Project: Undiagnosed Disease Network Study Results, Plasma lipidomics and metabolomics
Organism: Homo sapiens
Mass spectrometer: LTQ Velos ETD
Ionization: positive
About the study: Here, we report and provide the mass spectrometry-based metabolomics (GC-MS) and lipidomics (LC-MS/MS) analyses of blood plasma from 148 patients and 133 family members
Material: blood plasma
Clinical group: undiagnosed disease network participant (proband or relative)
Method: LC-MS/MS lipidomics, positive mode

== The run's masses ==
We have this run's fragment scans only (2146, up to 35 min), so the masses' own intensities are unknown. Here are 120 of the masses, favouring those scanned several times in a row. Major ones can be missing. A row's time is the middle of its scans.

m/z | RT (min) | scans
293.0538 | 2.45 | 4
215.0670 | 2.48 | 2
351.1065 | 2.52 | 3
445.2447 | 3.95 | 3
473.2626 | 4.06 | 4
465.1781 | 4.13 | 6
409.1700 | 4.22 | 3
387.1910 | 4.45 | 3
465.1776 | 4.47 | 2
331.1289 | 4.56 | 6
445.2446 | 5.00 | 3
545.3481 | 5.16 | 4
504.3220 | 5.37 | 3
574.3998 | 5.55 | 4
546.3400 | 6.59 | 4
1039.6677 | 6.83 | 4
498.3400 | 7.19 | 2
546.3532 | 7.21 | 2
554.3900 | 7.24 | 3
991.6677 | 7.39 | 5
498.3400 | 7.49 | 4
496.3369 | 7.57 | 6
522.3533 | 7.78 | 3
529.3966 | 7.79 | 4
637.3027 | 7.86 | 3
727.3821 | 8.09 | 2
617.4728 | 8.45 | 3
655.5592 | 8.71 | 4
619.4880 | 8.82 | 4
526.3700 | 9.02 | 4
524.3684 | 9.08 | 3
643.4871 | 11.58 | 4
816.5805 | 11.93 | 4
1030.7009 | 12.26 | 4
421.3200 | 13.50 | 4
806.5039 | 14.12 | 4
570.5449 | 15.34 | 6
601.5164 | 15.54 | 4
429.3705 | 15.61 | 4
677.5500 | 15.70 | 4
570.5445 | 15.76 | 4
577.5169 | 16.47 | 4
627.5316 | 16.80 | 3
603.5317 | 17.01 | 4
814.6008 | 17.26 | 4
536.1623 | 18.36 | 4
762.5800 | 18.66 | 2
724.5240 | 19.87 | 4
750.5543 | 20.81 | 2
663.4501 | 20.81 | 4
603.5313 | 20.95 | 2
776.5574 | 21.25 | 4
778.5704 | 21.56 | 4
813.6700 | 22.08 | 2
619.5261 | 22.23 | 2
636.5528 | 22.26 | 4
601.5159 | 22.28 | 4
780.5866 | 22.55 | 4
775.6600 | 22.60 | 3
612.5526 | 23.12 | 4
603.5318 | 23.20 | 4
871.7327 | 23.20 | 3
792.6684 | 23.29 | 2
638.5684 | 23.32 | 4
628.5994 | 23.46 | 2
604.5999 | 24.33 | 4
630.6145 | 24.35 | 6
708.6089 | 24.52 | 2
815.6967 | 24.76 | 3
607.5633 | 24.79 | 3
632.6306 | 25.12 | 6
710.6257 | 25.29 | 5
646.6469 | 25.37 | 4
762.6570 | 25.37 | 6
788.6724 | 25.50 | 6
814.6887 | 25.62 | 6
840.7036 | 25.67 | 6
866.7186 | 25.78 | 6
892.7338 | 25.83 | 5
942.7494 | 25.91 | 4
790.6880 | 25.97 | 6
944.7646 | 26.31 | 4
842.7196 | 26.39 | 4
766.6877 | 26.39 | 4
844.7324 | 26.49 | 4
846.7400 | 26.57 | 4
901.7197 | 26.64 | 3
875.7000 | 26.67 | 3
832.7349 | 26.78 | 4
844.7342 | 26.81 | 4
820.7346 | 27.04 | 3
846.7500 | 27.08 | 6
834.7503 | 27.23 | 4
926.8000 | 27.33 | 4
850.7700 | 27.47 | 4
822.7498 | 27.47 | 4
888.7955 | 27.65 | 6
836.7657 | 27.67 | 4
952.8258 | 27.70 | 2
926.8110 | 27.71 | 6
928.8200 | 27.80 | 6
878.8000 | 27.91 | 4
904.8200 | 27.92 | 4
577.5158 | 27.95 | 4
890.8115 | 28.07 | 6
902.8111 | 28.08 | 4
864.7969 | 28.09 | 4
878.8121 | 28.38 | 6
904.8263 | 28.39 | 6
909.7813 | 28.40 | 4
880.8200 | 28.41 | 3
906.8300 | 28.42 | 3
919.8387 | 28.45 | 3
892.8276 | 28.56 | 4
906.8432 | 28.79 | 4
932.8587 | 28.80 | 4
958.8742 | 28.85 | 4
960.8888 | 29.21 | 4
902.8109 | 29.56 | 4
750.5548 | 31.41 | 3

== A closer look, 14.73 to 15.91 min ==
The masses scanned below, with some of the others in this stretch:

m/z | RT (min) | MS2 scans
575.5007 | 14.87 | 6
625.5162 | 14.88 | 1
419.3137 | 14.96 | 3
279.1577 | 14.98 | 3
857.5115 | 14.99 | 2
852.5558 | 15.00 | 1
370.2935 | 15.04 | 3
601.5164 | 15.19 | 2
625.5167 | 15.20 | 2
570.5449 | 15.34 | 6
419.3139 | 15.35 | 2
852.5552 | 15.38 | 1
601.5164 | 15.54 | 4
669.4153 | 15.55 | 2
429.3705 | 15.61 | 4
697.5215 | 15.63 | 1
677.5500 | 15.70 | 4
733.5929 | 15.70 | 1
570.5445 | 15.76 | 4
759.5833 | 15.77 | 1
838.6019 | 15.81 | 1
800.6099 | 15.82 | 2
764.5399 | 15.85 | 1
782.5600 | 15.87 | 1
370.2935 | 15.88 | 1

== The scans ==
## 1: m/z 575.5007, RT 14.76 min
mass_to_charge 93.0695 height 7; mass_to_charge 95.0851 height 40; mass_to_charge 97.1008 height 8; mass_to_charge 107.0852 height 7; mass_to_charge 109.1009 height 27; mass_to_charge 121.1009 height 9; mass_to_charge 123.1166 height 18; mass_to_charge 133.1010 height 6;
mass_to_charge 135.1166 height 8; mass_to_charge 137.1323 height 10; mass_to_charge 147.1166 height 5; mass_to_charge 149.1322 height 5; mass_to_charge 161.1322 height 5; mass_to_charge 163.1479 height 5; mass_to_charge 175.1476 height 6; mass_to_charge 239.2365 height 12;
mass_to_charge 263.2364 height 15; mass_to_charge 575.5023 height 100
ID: The ion is C37H67O4+. Confidence 0.99. Class: Glycerolipids.
Annotated peaks: 575.5023 = C37H67O4+ precursor; 263.2364 = C18H31O+; 239.2365 = C16H31O+; 175.1476 = C13H19+; 163.1479 = C12H19+; 161.1322 = C12H17+; 149.1322 = C11H17+; 147.1166 = C11H15+; 137.1323 = C10H17+; 135.1166 = C10H15+; 133.1010 = C10H13+; 123.1166 = C9H15+; 121.1009 = C9H13+; 109.1009 = C8H13+; 107.0852 = C8H11+; 97.1008 = C7H13+; 95.0851 = C7H11+; 93.0695 = C7H9+

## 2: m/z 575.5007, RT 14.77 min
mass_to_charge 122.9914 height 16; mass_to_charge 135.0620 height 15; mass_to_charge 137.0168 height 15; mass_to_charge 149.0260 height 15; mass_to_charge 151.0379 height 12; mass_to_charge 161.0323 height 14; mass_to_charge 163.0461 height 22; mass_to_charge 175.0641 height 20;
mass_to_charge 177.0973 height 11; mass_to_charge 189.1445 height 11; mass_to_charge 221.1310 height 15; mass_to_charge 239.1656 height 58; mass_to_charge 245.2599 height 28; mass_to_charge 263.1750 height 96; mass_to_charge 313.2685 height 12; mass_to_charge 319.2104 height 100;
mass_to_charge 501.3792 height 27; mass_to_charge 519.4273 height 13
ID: The ion is C37H67O4+. This scan alone may not settle the call. Some main peaks are unassigned, so the spectrum may be mixed.

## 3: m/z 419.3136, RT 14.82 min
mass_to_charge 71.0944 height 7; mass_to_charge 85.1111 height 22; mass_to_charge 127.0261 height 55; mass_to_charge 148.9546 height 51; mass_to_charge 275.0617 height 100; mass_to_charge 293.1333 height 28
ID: Tentative composition C26H43O4+. This scan alone may not settle the call. Some main peaks are unassigned, so the spectrum may be mixed.

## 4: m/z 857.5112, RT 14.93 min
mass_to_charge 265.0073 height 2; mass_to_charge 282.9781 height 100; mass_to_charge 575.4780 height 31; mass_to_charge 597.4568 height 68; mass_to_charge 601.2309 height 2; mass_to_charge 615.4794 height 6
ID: Ion C43H79NaO13P+, likely [M+Na]+ of C43H79O13P; structure open. Confidence 0.88. Class: Glycerophospholipids. This scan alone may not settle the call.

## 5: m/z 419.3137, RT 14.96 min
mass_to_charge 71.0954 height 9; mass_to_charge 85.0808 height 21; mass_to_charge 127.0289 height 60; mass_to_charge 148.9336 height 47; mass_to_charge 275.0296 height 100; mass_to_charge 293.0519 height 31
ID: Tentative composition C26H43O4+. This scan alone may not settle the call. Some main peaks are unassigned, so the spectrum may be mixed.

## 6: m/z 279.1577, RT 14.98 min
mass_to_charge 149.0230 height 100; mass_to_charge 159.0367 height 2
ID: Ion C16H23O4+, likely [M+H]+ of C16H22O4; structure open. Confidence 0.86.
Annotated peaks: 149.0230 = C8H5O3+
Ranked candidates for C16H22O4 [M+H]+: Diisobutyl phthalate, CC(C)COC(=O)c1ccccc1C(=O)OCC(C)C: 0.29; Dibutyl phthalate, CCCCOC(=O)c1ccccc1C(=O)OCCCC: 0.08; Octyl hydrogen phthalate, CCCCCCCCOC(=O)c1ccccc1C(=O)O: 0.07; not listed: 0.56

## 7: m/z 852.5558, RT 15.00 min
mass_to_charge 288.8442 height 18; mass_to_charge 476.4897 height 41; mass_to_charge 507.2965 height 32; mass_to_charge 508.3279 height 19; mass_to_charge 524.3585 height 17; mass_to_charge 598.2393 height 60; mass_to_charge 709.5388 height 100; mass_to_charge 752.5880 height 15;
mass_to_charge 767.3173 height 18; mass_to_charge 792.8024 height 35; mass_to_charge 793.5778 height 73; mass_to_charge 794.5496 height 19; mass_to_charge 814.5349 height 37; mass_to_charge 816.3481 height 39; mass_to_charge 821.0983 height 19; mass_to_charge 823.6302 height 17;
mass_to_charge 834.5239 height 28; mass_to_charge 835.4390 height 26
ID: Elutes with scan 4, and the two masses fit one molecule, C43H79O13P, as [M+Na]+ there and [M+NH4]+ here. That would make the ion C43H83NO13P+.

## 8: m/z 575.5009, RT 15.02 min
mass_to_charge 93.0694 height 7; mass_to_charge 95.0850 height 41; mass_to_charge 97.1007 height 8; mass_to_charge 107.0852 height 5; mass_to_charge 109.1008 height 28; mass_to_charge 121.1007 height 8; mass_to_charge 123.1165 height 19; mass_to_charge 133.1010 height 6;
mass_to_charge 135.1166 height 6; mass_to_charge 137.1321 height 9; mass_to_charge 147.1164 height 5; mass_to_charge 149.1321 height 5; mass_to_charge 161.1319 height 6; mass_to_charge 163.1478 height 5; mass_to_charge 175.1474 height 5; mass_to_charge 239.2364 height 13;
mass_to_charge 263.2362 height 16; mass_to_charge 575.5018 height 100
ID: The ion is C37H67O4+. Confidence 0.99. Class: Glycerolipids.
Annotated peaks: 575.5018 = C37H67O4+ precursor; 263.2362 = C18H31O+; 239.2364 = C16H31O+; 175.1474 = C13H19+; 163.1478 = C12H19+; 161.1319 = C12H17+; 149.1321 = C11H17+; 147.1164 = C11H15+; 137.1321 = C10H17+; 135.1166 = C10H15+; 133.1010 = C10H13+; 123.1165 = C9H15+; 121.1007 = C9H13+; 109.1008 = C8H13+; 107.0852 = C8H11+; 97.1007 = C7H13+; 95.0850 = C7H11+; 93.0694 = C7H9+

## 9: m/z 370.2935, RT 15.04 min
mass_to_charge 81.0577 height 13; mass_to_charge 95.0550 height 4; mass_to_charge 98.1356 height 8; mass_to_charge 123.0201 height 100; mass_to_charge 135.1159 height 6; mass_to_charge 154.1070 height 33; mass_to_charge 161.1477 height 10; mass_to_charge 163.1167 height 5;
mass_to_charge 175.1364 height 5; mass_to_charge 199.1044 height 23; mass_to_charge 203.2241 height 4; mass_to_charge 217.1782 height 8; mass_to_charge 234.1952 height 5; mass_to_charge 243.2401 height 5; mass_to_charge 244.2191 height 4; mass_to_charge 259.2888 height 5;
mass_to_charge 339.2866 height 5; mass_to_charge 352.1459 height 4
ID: Tentative composition C21H40NO4+. This scan alone may not settle the call.

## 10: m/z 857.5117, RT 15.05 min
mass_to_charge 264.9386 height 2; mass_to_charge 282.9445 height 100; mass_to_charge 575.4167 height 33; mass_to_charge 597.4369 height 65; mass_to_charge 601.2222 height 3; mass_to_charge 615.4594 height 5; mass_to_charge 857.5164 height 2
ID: Probably PI 34:2, C43H79O13P, as [M+Na]+. This scan alone may not settle the call. Confidence 0.75.
Annotated peaks: 857.5164 = C43H79NaO13P+ precursor; 575.4167 = C33H61NaO4P+; 282.9445 = C4H5NaO11P+

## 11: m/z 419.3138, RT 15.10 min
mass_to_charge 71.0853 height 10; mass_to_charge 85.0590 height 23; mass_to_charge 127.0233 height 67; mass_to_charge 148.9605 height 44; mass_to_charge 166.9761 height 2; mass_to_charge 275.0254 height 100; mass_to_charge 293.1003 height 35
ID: Tentative composition C26H43O4+. This scan alone may not settle the call. Some main peaks are unassigned, so the spectrum may be mixed.

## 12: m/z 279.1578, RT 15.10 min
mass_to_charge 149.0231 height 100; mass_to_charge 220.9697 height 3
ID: Ion C16H23O4+, likely [M+H]+ of C16H22O4; structure open. Confidence 0.74. Class: Benzene and substituted derivatives.
Annotated peaks: 149.0231 = C8H5O3+
Ranked candidates for C16H22O4 [M+H]+: Diisobutyl phthalate, CC(C)COC(=O)c1ccccc1C(=O)OCC(C)C: 0.29; Dibutyl phthalate, CCCCOC(=O)c1ccccc1C(=O)OCCCC: 0.07; Octyl hydrogen phthalate, CCCCCCCCOC(=O)c1ccccc1C(=O)O: 0.05; not listed: 0.59

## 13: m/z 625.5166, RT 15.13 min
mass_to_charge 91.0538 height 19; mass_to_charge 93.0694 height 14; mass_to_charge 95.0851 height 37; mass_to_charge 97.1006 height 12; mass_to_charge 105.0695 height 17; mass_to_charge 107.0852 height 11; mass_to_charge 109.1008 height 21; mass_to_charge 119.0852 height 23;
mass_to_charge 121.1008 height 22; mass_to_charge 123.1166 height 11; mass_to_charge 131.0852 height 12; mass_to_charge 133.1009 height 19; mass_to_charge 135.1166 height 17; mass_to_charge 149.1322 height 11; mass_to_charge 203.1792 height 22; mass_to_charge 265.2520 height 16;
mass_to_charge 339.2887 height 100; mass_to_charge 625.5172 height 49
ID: Ion C41H69O4+, likely [M+H-H2O]+ of C41H70O5; structure open. Confidence 0.98. Class: Glycerolipids.
Annotated peaks: 625.5172 = C41H69O4+ precursor; 339.2887 = C21H39O3+; 265.2520 = C18H33O+; 203.1792 = C15H23+; 149.1322 = C11H17+; 135.1166 = C10H15+; 133.1009 = C10H13+; 131.0852 = C10H11+; 123.1166 = C9H15+; 121.1008 = C9H13+; 119.0852 = C9H11+; 109.1008 = C8H13+; 107.0852 = C8H11+; 105.0695 = C8H9+; 97.1006 = C7H13+; 95.0851 = C7H11+; 93.0694 = C7H9+; 91.0538 = C7H7+

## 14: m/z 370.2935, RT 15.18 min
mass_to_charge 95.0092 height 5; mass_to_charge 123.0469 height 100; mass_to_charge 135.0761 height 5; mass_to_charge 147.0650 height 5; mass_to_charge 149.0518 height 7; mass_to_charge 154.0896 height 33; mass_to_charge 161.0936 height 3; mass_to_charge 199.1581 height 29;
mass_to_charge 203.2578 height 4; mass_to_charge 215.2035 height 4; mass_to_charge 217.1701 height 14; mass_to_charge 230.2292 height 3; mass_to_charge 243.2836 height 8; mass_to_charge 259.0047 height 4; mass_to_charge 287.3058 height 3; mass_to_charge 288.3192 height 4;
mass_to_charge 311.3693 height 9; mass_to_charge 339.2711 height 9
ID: Tentative composition C21H40NO4+. This scan alone may not settle the call.

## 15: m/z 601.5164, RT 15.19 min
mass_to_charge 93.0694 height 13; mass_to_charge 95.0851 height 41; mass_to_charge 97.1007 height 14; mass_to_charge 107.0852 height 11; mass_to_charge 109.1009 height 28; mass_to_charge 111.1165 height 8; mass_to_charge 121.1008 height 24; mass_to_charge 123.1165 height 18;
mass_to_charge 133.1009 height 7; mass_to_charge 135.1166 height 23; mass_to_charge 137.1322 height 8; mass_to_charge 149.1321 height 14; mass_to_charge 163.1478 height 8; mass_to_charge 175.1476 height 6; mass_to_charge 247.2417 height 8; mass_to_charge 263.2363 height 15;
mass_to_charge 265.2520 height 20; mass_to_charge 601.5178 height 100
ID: Ion C39H69O4+, likely [M+H-H2O]+ of C39H70O5; structure open. Confidence 0.84.
Annotated peaks: 601.5178 = C39H69O4+ precursor; 265.2520 = C18H33O+; 263.2363 = C18H31O+; 247.2417 = C18H31+; 175.1476 = C13H19+; 163.1478 = C12H19+; 149.1321 = C11H17+; 137.1322 = C10H17+; 135.1166 = C10H15+; 133.1009 = C10H13+; 123.1165 = C9H15+; 121.1008 = C9H13+; 111.1165 = C8H15+; 109.1009 = C8H13+; 107.0852 = C8H11+; 97.1007 = C7H13+; 95.0851 = C7H11+; 93.0694 = C7H9+

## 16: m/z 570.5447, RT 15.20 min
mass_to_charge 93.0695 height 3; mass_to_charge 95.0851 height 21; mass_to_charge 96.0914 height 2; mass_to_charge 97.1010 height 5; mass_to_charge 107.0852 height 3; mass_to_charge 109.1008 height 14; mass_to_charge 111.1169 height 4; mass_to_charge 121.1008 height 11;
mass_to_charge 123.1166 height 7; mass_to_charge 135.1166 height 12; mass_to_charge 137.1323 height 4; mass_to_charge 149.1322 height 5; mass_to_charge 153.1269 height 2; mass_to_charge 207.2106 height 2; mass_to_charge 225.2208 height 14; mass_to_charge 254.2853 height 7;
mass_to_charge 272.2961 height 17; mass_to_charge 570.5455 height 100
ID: Fragments with one fitting formula: 153.1269 C10H17O+, 149.1322 C11H17+, 137.1323 C10H17+, 135.1166 C10H15+, 123.1166 C9H15+, 121.1008 C9H13+, 111.1169 C8H15+, 109.1008 C8H13+, 107.0852 C8H11+, 97.1010 C7H13+, 95.0851 C7H11+, 93.0695 C7H9+. No confident formula. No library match.

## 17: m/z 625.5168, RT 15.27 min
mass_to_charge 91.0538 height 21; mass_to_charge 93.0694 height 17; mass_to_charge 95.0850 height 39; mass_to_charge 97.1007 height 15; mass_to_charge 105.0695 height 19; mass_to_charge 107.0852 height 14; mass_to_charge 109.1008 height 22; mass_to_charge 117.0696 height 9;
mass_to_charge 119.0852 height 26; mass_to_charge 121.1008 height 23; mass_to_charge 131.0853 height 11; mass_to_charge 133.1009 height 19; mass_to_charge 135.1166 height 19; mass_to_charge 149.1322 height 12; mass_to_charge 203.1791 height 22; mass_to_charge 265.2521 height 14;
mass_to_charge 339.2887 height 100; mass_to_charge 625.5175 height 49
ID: Ion C41H69O4+, likely [M+H-H2O]+ of C41H70O5; structure open. Confidence 0.98.
Annotated peaks: 625.5175 = C41H69O4+ precursor; 339.2887 = C21H39O3+; 265.2521 = C18H33O+; 203.1791 = C15H23+; 149.1322 = C11H17+; 135.1166 = C10H15+; 133.1009 = C10H13+; 131.0853 = C10H11+; 121.1008 = C9H13+; 119.0852 = C9H11+; 117.0696 = C9H9+; 109.1008 = C8H13+; 107.0852 = C8H11+; 105.0695 = C8H9+; 97.1007 = C7H13+; 95.0850 = C7H11+; 93.0694 = C7H9+; 91.0538 = C7H7+

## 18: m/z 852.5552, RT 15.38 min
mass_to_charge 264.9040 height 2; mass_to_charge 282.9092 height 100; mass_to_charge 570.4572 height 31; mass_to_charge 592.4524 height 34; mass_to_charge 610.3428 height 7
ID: Tentative composition C43H83NO13P+. This ion alone may not settle the call. Some main peaks are unassigned, so the spectrum may be mixed.

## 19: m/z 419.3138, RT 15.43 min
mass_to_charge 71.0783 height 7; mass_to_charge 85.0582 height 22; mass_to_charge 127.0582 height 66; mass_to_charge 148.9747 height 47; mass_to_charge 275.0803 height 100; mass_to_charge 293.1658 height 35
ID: The ion is C26H43O4+. This scan alone may not settle the call. Some main peaks are unassigned, so the spectrum may be mixed.

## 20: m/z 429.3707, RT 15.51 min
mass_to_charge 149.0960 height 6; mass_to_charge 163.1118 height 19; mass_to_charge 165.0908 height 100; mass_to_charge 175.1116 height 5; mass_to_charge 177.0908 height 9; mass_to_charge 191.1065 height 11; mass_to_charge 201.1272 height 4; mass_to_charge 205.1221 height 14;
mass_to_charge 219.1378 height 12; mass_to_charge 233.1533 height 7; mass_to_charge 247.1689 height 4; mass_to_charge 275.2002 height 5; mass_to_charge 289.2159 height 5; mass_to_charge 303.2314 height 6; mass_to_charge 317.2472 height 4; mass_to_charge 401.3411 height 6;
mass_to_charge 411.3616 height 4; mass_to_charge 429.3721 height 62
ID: The ion is C29H49O2+. Confidence 0.99.
Annotated peaks: 429.3721 = C29H49O2+ precursor; 411.3616 = C29H47O+ loss of H2O; 401.3411 = C27H45O2+ loss of C2H4; 303.2314 = C20H31O2+; 289.2159 = C19H29O2+; 275.2002 = C18H27O2+; 247.1689 = C16H23O2+; 233.1533 = C15H21O2+; 219.1378 = C14H19O2+; 205.1221 = C13H17O2+; 191.1065 = C12H15O2+; 177.0908 = C11H13O2+; 175.1116 = C12H15O+; 165.0908 = C10H13O2+; 163.1118 = C11H15O+; 149.0960 = C10H13O+

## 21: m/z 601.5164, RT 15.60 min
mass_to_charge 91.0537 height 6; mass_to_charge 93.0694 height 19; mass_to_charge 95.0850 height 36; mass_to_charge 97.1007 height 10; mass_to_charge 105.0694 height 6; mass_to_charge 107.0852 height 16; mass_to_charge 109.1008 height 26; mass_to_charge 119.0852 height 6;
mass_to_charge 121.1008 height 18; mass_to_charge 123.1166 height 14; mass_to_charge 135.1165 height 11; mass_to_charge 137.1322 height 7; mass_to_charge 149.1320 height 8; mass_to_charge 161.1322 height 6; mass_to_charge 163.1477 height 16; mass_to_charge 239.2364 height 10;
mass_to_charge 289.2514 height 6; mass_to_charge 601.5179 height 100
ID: Ion C39H69O4+, likely [M+H-H2O]+ of C39H70O5; structure open. Confidence 0.96. Class: Glycerolipids.
Annotated peaks: 601.5179 = C39H69O4+ precursor; 289.2514 = C20H33O+; 239.2364 = C16H31O+; 163.1477 = C12H19+; 161.1322 = C12H17+; 149.1320 = C11H17+; 137.1322 = C10H17+; 135.1165 = C10H15+; 123.1166 = C9H15+; 121.1008 = C9H13+; 119.0852 = C9H11+; 109.1008 = C8H13+; 107.0852 = C8H11+; 105.0694 = C8H9+; 97.1007 = C7H13+; 95.0850 = C7H11+; 93.0694 = C7H9+; 91.0537 = C7H7+

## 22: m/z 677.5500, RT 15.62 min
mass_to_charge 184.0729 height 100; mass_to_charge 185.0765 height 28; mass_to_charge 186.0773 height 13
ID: Reads as inorganic or metal-containing ion. This scan alone may not settle the call. Confidence 0.72.

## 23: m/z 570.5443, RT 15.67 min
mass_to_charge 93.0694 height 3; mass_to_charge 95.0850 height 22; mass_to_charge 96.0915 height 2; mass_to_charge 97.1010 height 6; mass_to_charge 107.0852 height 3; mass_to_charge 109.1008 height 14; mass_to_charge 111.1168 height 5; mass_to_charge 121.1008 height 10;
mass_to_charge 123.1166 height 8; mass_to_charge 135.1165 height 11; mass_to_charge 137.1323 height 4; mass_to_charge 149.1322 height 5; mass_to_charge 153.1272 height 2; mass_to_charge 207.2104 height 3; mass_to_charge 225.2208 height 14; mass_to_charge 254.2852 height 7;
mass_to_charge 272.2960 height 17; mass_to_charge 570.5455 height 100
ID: Fragments with one fitting formula: 153.1272 C10H17O+, 149.1322 C11H17+, 137.1323 C10H17+, 135.1165 C10H15+, 123.1166 C9H15+, 121.1008 C9H13+, 111.1168 C8H15+, 109.1008 C8H13+, 107.0852 C8H11+, 97.1010 C7H13+, 95.0850 C7H11+, 93.0694 C7H9+. No confident formula. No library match.

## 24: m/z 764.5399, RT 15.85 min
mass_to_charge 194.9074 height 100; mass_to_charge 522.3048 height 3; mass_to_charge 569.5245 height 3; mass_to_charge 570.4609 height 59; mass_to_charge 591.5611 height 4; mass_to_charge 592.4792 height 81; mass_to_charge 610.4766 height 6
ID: Tentative composition C40H79NO10P+.

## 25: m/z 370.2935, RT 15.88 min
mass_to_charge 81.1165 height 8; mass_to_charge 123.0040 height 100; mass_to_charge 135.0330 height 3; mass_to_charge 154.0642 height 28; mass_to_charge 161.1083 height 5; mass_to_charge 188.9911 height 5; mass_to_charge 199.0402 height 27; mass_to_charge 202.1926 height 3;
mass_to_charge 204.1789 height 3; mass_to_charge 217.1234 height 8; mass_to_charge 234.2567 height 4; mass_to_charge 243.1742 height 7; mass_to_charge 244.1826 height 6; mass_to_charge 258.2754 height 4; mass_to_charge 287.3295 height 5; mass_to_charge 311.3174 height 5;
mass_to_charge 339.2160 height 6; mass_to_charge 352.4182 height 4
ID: Tentative composition C21H40NO4+. This scan alone may not settle the call.

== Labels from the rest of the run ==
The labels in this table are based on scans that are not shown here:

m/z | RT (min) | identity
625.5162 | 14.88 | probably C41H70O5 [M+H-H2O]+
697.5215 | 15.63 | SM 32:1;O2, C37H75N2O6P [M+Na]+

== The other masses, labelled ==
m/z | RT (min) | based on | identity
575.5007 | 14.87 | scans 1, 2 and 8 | C37H67O4+
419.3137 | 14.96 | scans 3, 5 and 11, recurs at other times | tentatively C26H43O4+ (the spectrum may be mixed) (perhaps background, or a peak's tail)
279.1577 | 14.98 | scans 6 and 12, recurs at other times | probably C16H22O4 [M+H]+ (perhaps background, or a peak's tail)
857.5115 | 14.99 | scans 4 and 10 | likely PI 34:2, C43H79O13P [M+Na]+
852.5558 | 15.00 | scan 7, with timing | probably [M+NH4]+ of the molecule that gives 857.5115 (likely PI 34:2)
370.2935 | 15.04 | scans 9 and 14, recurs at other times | tentatively C21H40NO4+ (perhaps background, or a peak's tail)
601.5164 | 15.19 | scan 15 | probably C39H70O5 [M+H-H2O]+
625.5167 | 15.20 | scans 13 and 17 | probably C41H70O5 [M+H-H2O]+
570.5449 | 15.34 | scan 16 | unlabelled
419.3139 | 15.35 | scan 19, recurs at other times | probably C26H43O4+ (the spectrum may be mixed) (perhaps background, or a peak's tail)
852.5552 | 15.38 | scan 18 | tentatively C43H83NO13P+ (the spectrum may be mixed)
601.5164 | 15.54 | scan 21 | probably C39H70O5 [M+H-H2O]+
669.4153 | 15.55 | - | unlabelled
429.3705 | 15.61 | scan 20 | C29H49O2+
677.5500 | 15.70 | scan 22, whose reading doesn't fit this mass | unlabelled
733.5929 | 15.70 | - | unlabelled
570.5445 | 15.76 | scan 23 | unlabelled
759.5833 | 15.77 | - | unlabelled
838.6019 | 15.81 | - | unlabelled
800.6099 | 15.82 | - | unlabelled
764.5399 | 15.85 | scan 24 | tentatively C40H79NO10P+
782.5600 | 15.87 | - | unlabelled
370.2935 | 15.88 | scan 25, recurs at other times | tentatively C21H40NO4+ (perhaps background, or a peak's tail)

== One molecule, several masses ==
- At 14.99 min, 2 masses probably come from one molecule, likely PI 34:2 (C43H79O13P): 857.5115 [M+Na]+ and 852.5558 [M+NH4]+.